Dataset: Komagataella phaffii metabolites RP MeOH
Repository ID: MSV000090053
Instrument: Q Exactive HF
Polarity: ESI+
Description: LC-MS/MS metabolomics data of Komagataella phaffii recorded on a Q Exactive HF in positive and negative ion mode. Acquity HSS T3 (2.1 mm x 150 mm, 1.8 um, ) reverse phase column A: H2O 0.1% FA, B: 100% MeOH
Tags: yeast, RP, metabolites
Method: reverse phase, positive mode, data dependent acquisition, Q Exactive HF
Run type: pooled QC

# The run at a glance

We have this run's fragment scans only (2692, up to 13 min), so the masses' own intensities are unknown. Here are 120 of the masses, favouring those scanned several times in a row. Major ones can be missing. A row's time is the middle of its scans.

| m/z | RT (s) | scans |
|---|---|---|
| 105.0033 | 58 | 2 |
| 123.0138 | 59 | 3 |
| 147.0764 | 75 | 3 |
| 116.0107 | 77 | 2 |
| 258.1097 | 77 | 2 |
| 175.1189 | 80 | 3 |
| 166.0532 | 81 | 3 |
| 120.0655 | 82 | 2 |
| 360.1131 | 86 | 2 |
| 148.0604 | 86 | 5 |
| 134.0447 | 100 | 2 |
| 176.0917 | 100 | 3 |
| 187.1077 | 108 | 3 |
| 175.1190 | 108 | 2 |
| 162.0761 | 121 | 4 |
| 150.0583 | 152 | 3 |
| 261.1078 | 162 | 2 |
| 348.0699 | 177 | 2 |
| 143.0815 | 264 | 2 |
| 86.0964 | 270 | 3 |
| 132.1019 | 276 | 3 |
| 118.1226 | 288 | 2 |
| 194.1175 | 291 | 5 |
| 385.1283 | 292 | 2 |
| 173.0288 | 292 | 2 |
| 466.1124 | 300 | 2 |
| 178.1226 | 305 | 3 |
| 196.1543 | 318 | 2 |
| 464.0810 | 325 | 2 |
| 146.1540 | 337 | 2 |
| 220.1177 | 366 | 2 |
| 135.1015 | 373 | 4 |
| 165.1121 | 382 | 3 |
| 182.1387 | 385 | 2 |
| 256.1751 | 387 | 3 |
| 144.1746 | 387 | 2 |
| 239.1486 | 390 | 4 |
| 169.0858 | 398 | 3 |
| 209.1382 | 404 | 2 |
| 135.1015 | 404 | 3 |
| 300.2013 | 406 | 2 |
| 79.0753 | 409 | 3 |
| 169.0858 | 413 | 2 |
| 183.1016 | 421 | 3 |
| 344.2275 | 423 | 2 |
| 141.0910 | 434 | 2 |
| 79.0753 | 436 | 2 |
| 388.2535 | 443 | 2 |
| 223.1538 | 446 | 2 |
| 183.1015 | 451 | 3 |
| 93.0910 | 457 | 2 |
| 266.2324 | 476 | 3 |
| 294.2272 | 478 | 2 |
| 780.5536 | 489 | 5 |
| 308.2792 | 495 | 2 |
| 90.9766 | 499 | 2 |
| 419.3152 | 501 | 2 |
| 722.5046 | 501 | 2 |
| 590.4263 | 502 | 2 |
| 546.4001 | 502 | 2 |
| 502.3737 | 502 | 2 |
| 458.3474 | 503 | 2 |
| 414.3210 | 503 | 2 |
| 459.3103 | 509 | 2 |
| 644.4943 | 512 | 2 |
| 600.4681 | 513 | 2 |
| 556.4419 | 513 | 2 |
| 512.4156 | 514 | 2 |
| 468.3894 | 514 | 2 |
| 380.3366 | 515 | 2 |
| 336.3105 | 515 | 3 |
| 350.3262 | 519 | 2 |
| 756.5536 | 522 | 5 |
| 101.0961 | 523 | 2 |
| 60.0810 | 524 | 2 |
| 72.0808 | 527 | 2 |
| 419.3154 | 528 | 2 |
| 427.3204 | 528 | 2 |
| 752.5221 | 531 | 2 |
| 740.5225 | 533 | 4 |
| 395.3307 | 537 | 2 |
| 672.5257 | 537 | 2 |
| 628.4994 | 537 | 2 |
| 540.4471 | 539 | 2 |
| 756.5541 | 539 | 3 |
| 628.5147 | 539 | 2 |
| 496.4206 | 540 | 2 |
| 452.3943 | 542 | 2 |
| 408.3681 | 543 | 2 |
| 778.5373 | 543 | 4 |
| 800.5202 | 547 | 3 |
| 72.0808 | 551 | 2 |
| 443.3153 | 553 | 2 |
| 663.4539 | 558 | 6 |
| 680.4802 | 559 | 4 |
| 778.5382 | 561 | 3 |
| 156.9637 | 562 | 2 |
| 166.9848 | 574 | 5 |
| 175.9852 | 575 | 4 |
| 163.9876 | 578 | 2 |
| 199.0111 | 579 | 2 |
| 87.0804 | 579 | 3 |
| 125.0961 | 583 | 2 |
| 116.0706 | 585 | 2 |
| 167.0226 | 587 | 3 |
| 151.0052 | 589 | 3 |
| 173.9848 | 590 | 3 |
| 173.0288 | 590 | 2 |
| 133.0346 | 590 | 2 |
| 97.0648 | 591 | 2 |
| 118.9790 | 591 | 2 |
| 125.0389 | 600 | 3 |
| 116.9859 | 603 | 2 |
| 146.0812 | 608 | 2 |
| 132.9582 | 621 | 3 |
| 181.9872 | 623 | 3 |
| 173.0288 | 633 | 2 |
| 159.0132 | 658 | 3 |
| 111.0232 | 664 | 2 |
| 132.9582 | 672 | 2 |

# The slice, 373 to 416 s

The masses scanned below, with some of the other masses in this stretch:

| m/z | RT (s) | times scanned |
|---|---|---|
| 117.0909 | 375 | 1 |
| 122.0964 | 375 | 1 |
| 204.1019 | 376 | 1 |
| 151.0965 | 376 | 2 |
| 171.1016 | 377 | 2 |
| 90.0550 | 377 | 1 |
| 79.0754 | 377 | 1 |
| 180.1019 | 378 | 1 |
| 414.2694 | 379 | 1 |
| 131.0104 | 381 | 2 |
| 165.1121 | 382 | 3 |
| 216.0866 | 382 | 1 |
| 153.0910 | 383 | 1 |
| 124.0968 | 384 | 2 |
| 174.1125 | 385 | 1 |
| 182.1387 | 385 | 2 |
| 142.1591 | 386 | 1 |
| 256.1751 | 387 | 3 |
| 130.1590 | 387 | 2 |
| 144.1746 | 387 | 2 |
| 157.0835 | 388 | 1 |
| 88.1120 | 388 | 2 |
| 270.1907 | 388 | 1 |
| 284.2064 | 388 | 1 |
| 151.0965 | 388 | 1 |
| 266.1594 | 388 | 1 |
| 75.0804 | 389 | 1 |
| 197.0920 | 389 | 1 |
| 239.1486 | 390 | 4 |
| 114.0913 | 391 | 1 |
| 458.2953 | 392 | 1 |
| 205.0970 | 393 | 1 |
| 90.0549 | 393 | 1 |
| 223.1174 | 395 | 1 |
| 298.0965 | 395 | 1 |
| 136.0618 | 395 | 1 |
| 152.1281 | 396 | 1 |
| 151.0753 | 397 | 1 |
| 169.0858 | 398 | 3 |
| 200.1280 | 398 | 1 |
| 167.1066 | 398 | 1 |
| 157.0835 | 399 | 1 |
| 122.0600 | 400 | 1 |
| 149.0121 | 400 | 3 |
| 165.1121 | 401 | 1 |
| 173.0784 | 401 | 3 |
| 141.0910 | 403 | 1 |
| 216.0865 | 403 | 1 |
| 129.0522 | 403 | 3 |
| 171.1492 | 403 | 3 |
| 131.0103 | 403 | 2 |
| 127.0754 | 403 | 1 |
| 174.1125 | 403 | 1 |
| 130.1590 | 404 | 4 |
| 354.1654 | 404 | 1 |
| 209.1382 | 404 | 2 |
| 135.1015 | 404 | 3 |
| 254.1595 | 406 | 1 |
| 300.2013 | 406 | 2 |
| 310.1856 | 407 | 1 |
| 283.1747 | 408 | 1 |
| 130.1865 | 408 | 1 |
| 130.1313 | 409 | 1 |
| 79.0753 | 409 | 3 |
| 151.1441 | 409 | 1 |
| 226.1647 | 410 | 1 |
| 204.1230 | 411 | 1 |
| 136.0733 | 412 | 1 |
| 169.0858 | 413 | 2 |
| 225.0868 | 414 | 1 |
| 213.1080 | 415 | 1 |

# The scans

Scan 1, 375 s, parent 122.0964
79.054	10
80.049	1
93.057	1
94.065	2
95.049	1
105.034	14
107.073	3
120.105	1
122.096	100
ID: Ion C8H12N+, likely [M+H]+ of C8H11N; structure open.
Peak formulas, by exact mass: 122.096 = C8H12N+ precursor | 107.073 = C7H9N+• | 94.065 = C6H8N+ (C2H4 lost) | 80.049 = C5H6N+ (C3H6 lost) | 79.054 = C6H7+ (C2H5N lost)

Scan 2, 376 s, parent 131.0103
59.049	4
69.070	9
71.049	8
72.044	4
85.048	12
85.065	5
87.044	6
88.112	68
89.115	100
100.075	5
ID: No confident match or formula.

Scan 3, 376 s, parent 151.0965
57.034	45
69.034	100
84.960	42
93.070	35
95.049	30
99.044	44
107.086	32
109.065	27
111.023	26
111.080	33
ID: Ion C6H15O4+, likely [M+H]+ of C6H14O4; structure open.

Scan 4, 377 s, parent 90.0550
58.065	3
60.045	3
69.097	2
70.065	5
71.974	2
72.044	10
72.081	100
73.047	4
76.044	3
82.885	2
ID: Ion formula C3H8NO2+; adduct and structure open.

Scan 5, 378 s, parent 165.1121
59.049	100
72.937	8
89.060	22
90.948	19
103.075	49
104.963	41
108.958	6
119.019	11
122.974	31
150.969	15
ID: Tentatively Triethylene glycol monomethyl ether, COCCOCCOCCO or a related isomer (C7H16O4, [M+H]+).
Possible structures for C7H16O4 [M+H]+ (probability): Triethylene glycol monomethyl ether, COCCOCCOCCO (44%) | 1-[1-(1-methoxyethoxy)ethoxy]ethanol, COC(C)OC(C)OC(C)O (5%) | none of these (51%)
Peak formulas, by exact mass: 103.075 = C5H11O2+ (C2H6O2 lost) | 89.060 = C4H9O2+ (C3H8O2 lost) | 59.049 = C3H7O+

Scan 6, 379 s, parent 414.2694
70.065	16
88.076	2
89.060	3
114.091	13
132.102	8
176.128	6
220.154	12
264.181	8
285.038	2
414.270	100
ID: Ion C18H40NO9+, likely [M+H]+ of C18H39NO9; structure open.
Possible structures for C18H39NO9 [M+H]+ (probability): OCCOCCOCCNCCOCCOCCOCCOCCOCCO (34%) | OCCOCCOCCOCCNCCOCCOCCOCCOCCO (21%) | OCCOCCNCCOCCOCCOCCOCCOCCOCCO (5%) | none of these (40%)
Peak formulas, by exact mass: 414.270 = C18H40NO9+ precursor | 264.181 = C12H26NO5+ | 220.154 = C10H22NO4+ | 176.128 = C8H18NO3+ | 132.102 = C6H14NO2+ | 114.091 = C6H12NO+ | 89.060 = C4H9O2+ | 88.076 = C4H10NO+ | 70.065 = C4H8N+

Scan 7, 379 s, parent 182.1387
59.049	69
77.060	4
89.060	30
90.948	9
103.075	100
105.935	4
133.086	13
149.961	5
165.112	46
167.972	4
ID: Elutes with scan 5, and the two masses fit one molecule, C7H16O4, as [M+H]+ there and [M+NH4]+ here. [M+NH4]+ of C7H16O4; best candidate, uncertain: Triethylene glycol monomethyl ether, COCCOCCOCCO. Class: Organooxygen compounds.
Possible structures for C7H16O4 [M+NH4]+ (probability): Triethylene glycol monomethyl ether, COCCOCCOCCO (56%) | none of these (44%)
Peak formulas, by exact mass: 165.112 = C7H17O4+ (NH3 lost) | 133.086 = C6H13O3+ | 103.075 = C5H11O2+ | 89.060 = C4H9O2+ | 59.049 = C3H7O+

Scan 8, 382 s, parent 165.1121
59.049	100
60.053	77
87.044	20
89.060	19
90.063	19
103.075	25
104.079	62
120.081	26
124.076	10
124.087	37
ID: By mass alone: 124.087 C6H10N3+, 120.081 C8H10N+, 103.075 C5H11O2+, 89.060 C4H9O2+, 59.049 C3H7O+. Possible markers: 120.081 (phenylalanine immonium), 89.060 (polyethylene glycol unit).

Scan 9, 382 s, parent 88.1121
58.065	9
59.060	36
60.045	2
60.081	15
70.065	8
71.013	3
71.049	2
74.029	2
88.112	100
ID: Ion C5H14N+, likely [M+H]+ of C5H13N; structure open.

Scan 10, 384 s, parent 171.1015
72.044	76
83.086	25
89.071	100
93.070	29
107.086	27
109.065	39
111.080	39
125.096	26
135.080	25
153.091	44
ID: Ion C9H15O3+, likely [M+H]+ of C9H14O3; structure open.
Peak formulas, by exact mass: 153.091 = C9H13O2+ (H2O lost) | 135.080 = C9H11O+ (2 H2O lost) | 125.096 = C8H13O+ (CH2O2 lost) | 111.080 = C7H11O+ (C2H4O2 lost) | 109.065 = C7H9O+ (C2H6O2 lost) | 107.086 = C8H11+ (CH2O2 + H2O lost) | 93.070 = C7H9+ (C2H6O3 lost) | 83.086 = C6H11+ (C3H4O3 lost)

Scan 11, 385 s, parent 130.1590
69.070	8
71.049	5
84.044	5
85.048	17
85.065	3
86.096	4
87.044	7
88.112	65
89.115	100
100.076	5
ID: Ion formula C8H20N+; adduct and structure open. Some main peaks are unassigned, so the spectrum may be mixed.

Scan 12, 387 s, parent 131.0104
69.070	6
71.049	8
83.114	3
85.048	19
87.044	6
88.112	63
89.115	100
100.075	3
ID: No annotation.

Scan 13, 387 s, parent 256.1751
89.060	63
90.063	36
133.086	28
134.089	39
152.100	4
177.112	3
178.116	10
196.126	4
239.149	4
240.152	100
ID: Ion formula C10H26NO6+; adduct and structure open. This ion alone may not settle the call. Some main peaks are unassigned, so the spectrum may be mixed.

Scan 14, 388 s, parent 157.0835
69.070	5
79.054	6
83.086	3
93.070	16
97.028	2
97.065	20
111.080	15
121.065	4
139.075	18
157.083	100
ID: Ion formula C6H14NaO3+; adduct and structure open. This ion alone may not settle the call.

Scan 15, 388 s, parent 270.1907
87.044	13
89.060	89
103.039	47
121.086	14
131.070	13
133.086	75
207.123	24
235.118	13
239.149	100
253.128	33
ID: Ion formula probably C11H28NO6+. This spectrum alone may not be enough to confirm it.
Possible structures for C11H24O6 [M+NH4]+ (probability): 2,5,8,11,14-Pentaoxahexadecan-16-ol, COCCOCCOCCOCCOCCO (33%) | none of these (67%)
Peak formulas, by exact mass: 239.149 = C10H23O6+ (CH5N lost) | 207.123 = C9H19O5+ | 133.086 = C6H13O3+ | 131.070 = C6H11O3+ | 121.086 = C5H13O3+ | 103.039 = C4H7O3+ | 89.060 = C4H9O2+ | 87.044 = C4H7O2+

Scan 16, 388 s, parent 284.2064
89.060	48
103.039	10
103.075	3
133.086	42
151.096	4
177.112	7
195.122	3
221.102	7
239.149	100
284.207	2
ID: [M+NH4]+ of C12H26O6; best candidate, uncertain: 3,6,9,12,15-Pentaoxaheptadecan-1-ol, CCOCCOCCOCCOCCOCCO. Class: Organooxygen compounds.
Possible structures for C12H26O6 [M+NH4]+ (probability): 3,6,9,12,15-Pentaoxaheptadecan-1-ol, CCOCCOCCOCCOCCOCCO (53%) | none of these (47%)
Peak formulas, by exact mass: 284.207 = C12H30NO6+ precursor | 239.149 = C10H23O6+ (C2H7N lost) | 133.086 = C6H13O3+ | 103.039 = C4H7O3+ | 89.060 = C4H9O2+

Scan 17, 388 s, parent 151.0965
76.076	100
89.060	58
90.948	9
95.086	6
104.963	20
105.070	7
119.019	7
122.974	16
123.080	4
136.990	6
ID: Ion formula C6H15O4+; adduct and structure open. Some main peaks are unassigned, so the spectrum may be mixed.

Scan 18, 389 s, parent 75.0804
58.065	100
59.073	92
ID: Ion formula probably C4H11O+. Some main peaks are unassigned, so the spectrum may be mixed.

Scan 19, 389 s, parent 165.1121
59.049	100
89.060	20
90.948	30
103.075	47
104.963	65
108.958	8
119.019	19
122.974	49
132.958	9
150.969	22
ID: Tentatively Triethylene glycol monomethyl ether, COCCOCCOCCO or a related isomer (C7H16O4, [M+H]+). Some main peaks are unassigned, so the spectrum may be mixed.

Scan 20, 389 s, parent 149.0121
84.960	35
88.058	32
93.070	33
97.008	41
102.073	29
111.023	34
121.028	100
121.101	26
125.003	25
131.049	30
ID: Unassigned.

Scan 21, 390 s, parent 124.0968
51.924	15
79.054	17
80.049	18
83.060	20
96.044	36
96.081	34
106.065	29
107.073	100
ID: Unassigned.

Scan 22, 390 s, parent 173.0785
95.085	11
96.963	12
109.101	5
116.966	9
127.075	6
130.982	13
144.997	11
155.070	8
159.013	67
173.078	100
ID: Ion formula probably C6H14NaO4+. Some main peaks are unassigned, so the spectrum may be mixed.

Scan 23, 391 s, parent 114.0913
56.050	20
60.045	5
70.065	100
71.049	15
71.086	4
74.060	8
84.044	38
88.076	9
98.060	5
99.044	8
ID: Ion C6H12NO+, likely [M+H]+ of C6H11NO; structure open.
Peak formulas, by exact mass: 98.060 = C5H8NO+ (CH4 lost) | 88.076 = C4H10NO+ (C2H2 lost) | 84.044 = C4H6NO+ (C2H6 lost) | 74.060 = C3H8NO+ (C3H4 lost) | 71.086 = C5H11+ (HNCO lost) | 71.049 = C4H7O+ (C2H5N lost) | 70.065 = C4H8N+ (C2H4O lost) | 60.045 = C2H6NO+ (C4H6 lost) | 56.050 = C3H6N+ (C3H6O lost)

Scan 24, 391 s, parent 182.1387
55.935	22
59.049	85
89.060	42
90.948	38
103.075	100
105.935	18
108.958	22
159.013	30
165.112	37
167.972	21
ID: This mass peaks at the same time as that of scan 5, and together they fit one molecule, C7H16O4, as [M+H]+ there and [M+NH4]+ here. [M+NH4]+ of C7H16O4; best candidate, uncertain: Triethylene glycol monomethyl ether, COCCOCCOCCO. Class: Organooxygen compounds.
Possible structures for C7H16O4 [M+NH4]+ (probability): Triethylene glycol monomethyl ether, COCCOCCOCCO (56%) | none of these (44%)
Peak formulas, by exact mass: 165.112 = C7H17O4+ (NH3 lost) | 103.075 = C5H11O2+ | 89.060 = C4H9O2+ | 59.049 = C3H7O+

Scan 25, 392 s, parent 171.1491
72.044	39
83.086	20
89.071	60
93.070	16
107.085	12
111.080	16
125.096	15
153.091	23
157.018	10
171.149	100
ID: Tentatively 3-Cyclohexyl-1,1-dimethylurea, CN(C)C(=O)NC1CCCCC1 or a related isomer (C9H18N2O, [M+H]+).
Possible structures for C9H18N2O [M+H]+ (probability): 3-Cyclohexyl-1,1-dimethylurea, CN(C)C(=O)NC1CCCCC1 (18%) | none of these (82%)
Peak formulas, by exact mass: 171.149 = C9H19N2O+ precursor | 125.096 = C8H13O+ (CH6N2 lost) | 111.080 = C7H11O+ (C2H8N2 lost) | 107.085 = C8H11+ | 93.070 = C7H9+ | 89.071 = C3H9N2O+ (C6H10 lost) | 83.086 = C6H11+ (C3H8N2O lost) | 72.044 = C3H6NO+ (C6H13N lost)

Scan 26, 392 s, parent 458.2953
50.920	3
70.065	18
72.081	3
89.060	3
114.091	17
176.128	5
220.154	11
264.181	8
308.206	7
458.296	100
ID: Ion C20H44NO10+, likely [M+H]+ of C20H43NO10; structure open.
Possible structures for C20H43NO10 [M+H]+ (probability): OCCOCCOCCOCCNCCOCCOCCOCCOCCOCCO (34%) | OCCOCCOCCOCCOCCNCCOCCOCCOCCOCCO (16%) | none of these (50%)
Peak formulas, by exact mass: 458.296 = C20H44NO10+ precursor | 308.206 = C14H30NO6+ | 264.181 = C12H26NO5+ | 220.154 = C10H22NO4+ | 176.128 = C8H18NO3+ | 114.091 = C6H12NO+ | 89.060 = C4H9O2+ | 72.081 = C4H10N+ | 70.065 = C4H8N+

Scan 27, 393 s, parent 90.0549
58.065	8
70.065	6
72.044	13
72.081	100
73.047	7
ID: Ion formula C3H8NO2+; adduct and structure open.

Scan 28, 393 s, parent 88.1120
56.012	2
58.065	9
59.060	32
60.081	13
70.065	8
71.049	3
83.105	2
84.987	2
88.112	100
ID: Ion C5H14N+, likely [M+H]+ of C5H13N; structure open.

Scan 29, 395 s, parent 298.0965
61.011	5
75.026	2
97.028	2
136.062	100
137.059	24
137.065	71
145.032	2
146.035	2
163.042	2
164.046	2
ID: [M+H]+ of C11H15N5O3S, probably 5'-methylthioadenosine, CSCC1OC(n2cnc3c(N)ncnc32)C(O)C1O. Class: 5'-deoxyribonucleosides.
Possible structures for C11H15N5O3S [M+H]+ (probability): 5'-methylthioadenosine, CSCC1OC(n2cnc3c(N)ncnc32)C(O)C1O (80%) | CSCC1OCC(O)(n2cnc3c(N)ncnc32)C1O (3%) | none of these (17%)
Peak formulas, by exact mass: 137.059 = C8H9O2+ | 136.062 = C5H6N5+ protonated adenine | 61.011 = C2H5S+

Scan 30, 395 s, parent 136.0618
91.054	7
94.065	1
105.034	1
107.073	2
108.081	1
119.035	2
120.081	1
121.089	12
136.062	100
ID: Ion formula C5H6N5+; adduct and structure open. This scan alone may not settle the call.

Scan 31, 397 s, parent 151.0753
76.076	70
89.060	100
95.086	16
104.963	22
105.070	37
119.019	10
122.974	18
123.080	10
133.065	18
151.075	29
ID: Ion formula C9H11O2+; adduct and structure open.

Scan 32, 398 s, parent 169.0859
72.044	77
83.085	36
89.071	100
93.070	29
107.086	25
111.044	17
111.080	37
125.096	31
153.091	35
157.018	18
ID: Ion C9H13O3+, likely [M+H]+ of C9H12O3; structure open.
Peak formulas, by exact mass: 125.096 = C8H13O+ (CO2 lost) | 111.080 = C7H11O+ (C2H2O2 lost) | 111.044 = C6H7O2+ (C3H6O lost) | 107.086 = C8H11+ (CH2O3 lost) | 93.070 = C7H9+ (C2H4O3 lost) | 83.085 = C6H11+ (C3H2O3 lost)

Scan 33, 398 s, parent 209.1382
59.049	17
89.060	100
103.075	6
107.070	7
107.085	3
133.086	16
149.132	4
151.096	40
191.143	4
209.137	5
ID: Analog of Tetraethyleneglycol monobutyl ether (CCCCOCCOCCOCCOCCO); mass difference -42.0470, -C3H6. That gives C9H20O5 ([M+H]+). The scaffold is a hypothesis.
Peak formulas, by exact mass: 209.137 = C9H21O5+ precursor | 151.096 = C6H15O4+ (C3H6O lost) | 133.086 = C6H13O3+ (C3H8O2 lost) | 107.070 = C4H11O3+ | 103.075 = C5H11O2+ | 89.060 = C4H9O2+ | 59.049 = C3H7O+

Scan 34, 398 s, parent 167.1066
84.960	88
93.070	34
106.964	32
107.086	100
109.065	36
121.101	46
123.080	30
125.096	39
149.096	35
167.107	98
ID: Ion formula C10H15O2+; adduct and structure open.
Peak formulas, by exact mass: 167.107 = C10H15O2+ precursor | 149.096 = C10H13O+ (H2O lost) | 125.096 = C8H13O+ (C2H2O lost) | 123.080 = C8H11O+ (C2H4O lost) | 121.101 = C9H13+ (CH2O2 lost) | 109.065 = C7H9O+ (C3H6O lost) | 107.086 = C8H11+ (C2H4O2 lost) | 93.070 = C7H9+ (C3H6O2 lost)

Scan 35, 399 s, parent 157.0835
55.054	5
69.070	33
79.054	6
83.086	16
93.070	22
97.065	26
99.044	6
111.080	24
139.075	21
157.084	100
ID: By mass alone: 99.044 C5H7O2+.

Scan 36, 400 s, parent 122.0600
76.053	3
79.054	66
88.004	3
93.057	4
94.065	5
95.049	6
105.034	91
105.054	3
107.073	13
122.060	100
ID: Ion formula C7H8NO+; adduct and structure open. Class: Benzene and substituted derivatives.
Peak formulas, by exact mass: 122.060 = C7H8NO+ precursor | 105.034 = C7H5O+ (NH3 lost) | 95.049 = C6H7O+ (HCN lost) | 94.065 = C6H8N+ (CO lost) | 79.054 = C6H7+ (HNCO lost)

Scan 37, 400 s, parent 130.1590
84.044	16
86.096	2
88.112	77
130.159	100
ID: Ion formula C8H20N+; adduct and structure open. Class: Organonitrogen compounds.
Peak formulas, by exact mass: 130.159 = C8H20N+ precursor | 88.112 = C5H14N+ (C3H6 lost)

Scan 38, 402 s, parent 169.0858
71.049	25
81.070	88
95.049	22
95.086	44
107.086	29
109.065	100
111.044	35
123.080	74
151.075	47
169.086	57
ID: Ion formula C9H13O3+; adduct and structure open.
Possible structures for C9H12O3 [M+H]+ (probability): 3-methyl-2-(3-oxobutyl)-2H-furan-5-one, CC(=O)CCC1OC(=O)C=C1C (18%) | Epoxyoxophorone, CC1(C)CC(=O)C2OC2(C)C1=O (4%) | 2-(3-oxobutyl)cyclopentane-1,3-dione, CC(=O)CCC1C(=O)CCC1=O (3%) | CC(=O)CCC1=C(C)COC1=O (in silico) (3%) | none of these (72%)
Peak formulas, by exact mass: 169.086 = C9H13O3+ precursor | 151.075 = C9H11O2+ (H2O lost) | 123.080 = C8H11O+ (CH2O2 lost) | 111.044 = C6H7O2+ (C3H6O lost) | 109.065 = C7H9O+ (C2H4O2 lost) | 107.086 = C8H11+ (CH2O3 lost) | 95.086 = C7H11+ (C2H2O3 lost) | 95.049 = C6H7O+ (C3H6O2 lost) | 81.070 = C6H9+ (C3H4O3 lost) | 71.049 = C4H7O+ (C5H6O2 lost)

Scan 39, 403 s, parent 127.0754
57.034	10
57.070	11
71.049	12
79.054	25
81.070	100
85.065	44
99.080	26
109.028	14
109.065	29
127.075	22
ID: Ion formula C7H11O2+; adduct and structure open.
Peak formulas, by exact mass: 127.075 = C7H11O2+ precursor | 109.065 = C7H9O+ (H2O lost) | 99.080 = C6H11O+ (CO lost) | 85.065 = C5H9O+ (C2H2O lost) | 81.070 = C6H9+ (CH2O2 lost) | 79.054 = C6H7+ (CH4O2 lost) | 71.049 = C4H7O+ (C3H4O lost) | 57.070 = C4H9+ (C3H2O2 lost) | 57.034 = C3H5O+ (C4H6O lost)

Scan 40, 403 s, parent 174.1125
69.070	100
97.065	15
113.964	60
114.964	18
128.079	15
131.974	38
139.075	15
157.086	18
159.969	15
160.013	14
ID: Ion C8H16NO3+, likely [M+NH4]+ of C8H12O3; structure open.

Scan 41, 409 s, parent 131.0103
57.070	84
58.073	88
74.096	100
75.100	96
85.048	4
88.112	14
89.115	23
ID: Not annotated.

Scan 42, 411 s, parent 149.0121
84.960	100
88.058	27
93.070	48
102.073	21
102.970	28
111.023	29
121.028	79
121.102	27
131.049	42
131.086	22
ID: Precursor loses C2H6O to 102.970.

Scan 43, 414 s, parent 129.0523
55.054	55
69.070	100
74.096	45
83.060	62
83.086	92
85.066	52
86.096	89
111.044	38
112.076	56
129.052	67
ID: By mass alone: 83.060 C4H7N2+.

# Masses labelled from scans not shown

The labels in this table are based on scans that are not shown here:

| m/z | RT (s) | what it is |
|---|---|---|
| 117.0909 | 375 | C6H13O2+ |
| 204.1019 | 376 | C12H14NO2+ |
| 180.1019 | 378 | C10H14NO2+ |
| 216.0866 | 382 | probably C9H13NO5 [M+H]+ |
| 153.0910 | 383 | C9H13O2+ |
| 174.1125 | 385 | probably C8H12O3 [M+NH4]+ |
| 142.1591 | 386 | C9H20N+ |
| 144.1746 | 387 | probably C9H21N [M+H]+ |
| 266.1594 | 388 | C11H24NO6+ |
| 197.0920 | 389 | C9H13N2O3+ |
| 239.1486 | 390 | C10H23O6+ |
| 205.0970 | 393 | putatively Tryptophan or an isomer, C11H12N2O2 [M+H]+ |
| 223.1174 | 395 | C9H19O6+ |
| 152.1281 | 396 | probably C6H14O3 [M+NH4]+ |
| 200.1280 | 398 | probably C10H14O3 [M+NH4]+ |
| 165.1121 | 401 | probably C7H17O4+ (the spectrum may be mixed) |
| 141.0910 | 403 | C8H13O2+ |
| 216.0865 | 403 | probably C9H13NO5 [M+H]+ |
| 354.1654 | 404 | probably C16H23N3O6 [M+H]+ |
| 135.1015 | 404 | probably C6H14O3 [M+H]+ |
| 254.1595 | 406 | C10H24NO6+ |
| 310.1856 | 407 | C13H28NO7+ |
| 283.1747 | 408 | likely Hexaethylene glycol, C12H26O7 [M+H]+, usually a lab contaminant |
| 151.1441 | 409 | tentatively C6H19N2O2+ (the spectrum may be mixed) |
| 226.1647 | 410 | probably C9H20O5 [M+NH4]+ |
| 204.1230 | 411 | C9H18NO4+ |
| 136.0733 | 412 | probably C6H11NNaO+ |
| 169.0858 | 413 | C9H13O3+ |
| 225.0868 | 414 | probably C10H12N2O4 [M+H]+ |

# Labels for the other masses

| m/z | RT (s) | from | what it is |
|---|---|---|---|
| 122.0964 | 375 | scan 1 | probably C8H11N [M+H]+ |
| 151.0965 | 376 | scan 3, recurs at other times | probably C6H14O4 [M+H]+ (perhaps background, or a peak's tail) |
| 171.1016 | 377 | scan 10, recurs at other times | probably C9H14O3 [M+H]+ (perhaps background, or a peak's tail) |
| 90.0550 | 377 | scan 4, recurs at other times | probably C3H8NO2+ (perhaps background, or a peak's tail) |
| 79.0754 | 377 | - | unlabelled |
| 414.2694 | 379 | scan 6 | probably C18H39NO9 [M+H]+ |
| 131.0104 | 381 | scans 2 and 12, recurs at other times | unlabelled (perhaps background, or a peak's tail) |
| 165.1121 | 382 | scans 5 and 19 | tentatively Triethylene glycol monomethyl ether or an isomer, C7H16O4 [M+H]+, usually a lab contaminant |
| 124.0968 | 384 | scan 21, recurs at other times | unlabelled (perhaps background, or a peak's tail) |
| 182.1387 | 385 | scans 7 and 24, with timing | probably [M+NH4]+ of the molecule that gives 165.1121 (tentatively Triethylene glycol monomethyl ether or an isomer), usually a lab contaminant |
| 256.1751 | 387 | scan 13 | probably C10H26NO6+ (the spectrum may be mixed), in a PEG-type series, so probably a contaminant |
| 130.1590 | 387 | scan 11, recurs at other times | probably C8H20N+ (the spectrum may be mixed) (perhaps background, or a peak's tail) |
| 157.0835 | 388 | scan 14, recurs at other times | probably C6H14NaO3+ (perhaps background, or a peak's tail) |
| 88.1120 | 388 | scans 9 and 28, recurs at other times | probably C5H13N [M+H]+ (perhaps background, or a peak's tail) |
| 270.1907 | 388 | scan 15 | tentatively C11H28NO6+ |
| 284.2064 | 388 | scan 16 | tentatively 3,6,9,12,15-Pentaoxaheptadecan-1-ol, C12H26O6 [M+NH4]+, usually a lab contaminant |
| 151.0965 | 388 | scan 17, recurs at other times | probably C6H15O4+ (the spectrum may be mixed) (perhaps background, or a peak's tail) |
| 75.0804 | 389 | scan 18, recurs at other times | tentatively C4H11O+ (the spectrum may be mixed) (perhaps background, or a peak's tail) |
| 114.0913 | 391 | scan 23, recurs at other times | probably C6H11NO [M+H]+ (perhaps background, or a peak's tail) |
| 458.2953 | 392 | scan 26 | probably C20H43NO10 [M+H]+ |
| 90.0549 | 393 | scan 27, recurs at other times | probably C3H8NO2+ (perhaps background, or a peak's tail) |
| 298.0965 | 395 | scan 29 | likely 5'-methylthioadenosine, C11H15N5O3S [M+H]+ |
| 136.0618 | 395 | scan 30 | probably C5H6N5+ |
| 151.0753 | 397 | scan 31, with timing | probably [M+H-H2O]+ of the molecule that gives 169.0858 (C9H12O3) |
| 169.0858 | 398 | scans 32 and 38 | probably C9H12O3 [M+H]+ |
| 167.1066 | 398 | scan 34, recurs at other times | C10H15O2+ (perhaps background, or a peak's tail) |
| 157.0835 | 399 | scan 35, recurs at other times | unlabelled (perhaps background, or a peak's tail) |
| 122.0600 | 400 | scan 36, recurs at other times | C7H8NO+ (perhaps background, or a peak's tail) |
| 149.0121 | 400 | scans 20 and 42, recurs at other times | unlabelled (perhaps background, or a peak's tail) |
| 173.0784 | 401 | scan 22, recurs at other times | tentatively C6H14NaO4+ (the spectrum may be mixed) (perhaps background, or a peak's tail) |
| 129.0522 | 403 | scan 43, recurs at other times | unlabelled (perhaps background, or a peak's tail) |
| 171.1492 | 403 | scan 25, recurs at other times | tentatively 3-Cyclohexyl-1,1-dimethylurea or an isomer, C9H18N2O [M+H]+ (perhaps background, or a peak's tail) |
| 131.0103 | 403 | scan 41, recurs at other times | unlabelled (perhaps background, or a peak's tail) |
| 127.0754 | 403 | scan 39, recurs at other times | C7H11O2+ (perhaps background, or a peak's tail) |
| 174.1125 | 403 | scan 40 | probably C8H12O3 [M+NH4]+ |
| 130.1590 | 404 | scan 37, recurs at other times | C8H20N+ (perhaps background, or a peak's tail) |
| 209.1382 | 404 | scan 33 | probably C9H20O5 [M+H]+ |
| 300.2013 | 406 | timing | probably [M+NH4]+ of the molecule that gives 283.1747 (likely Hexaethylene glycol), usually a lab contaminant |
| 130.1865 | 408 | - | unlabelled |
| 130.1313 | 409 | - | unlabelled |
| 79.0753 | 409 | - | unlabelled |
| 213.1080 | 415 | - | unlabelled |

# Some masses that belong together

- At 382 s, 2 masses probably come from one molecule, tentatively Triethylene glycol monomethyl ether or an isomer (C7H16O4), usually a lab contaminant: 165.1121 [M+H]+ and 182.1387 [M+NH4]+.
- At 398 s, 2 masses probably come from one molecule, C9H12O3: 169.0858 [M+H]+ and 151.0753 [M+H-H2O]+.
- At 408 s, 2 masses probably come from one molecule, likely Hexaethylene glycol (C12H26O7), usually a lab contaminant: 283.1747 [M+H]+ and 300.2013 [M+NH4]+.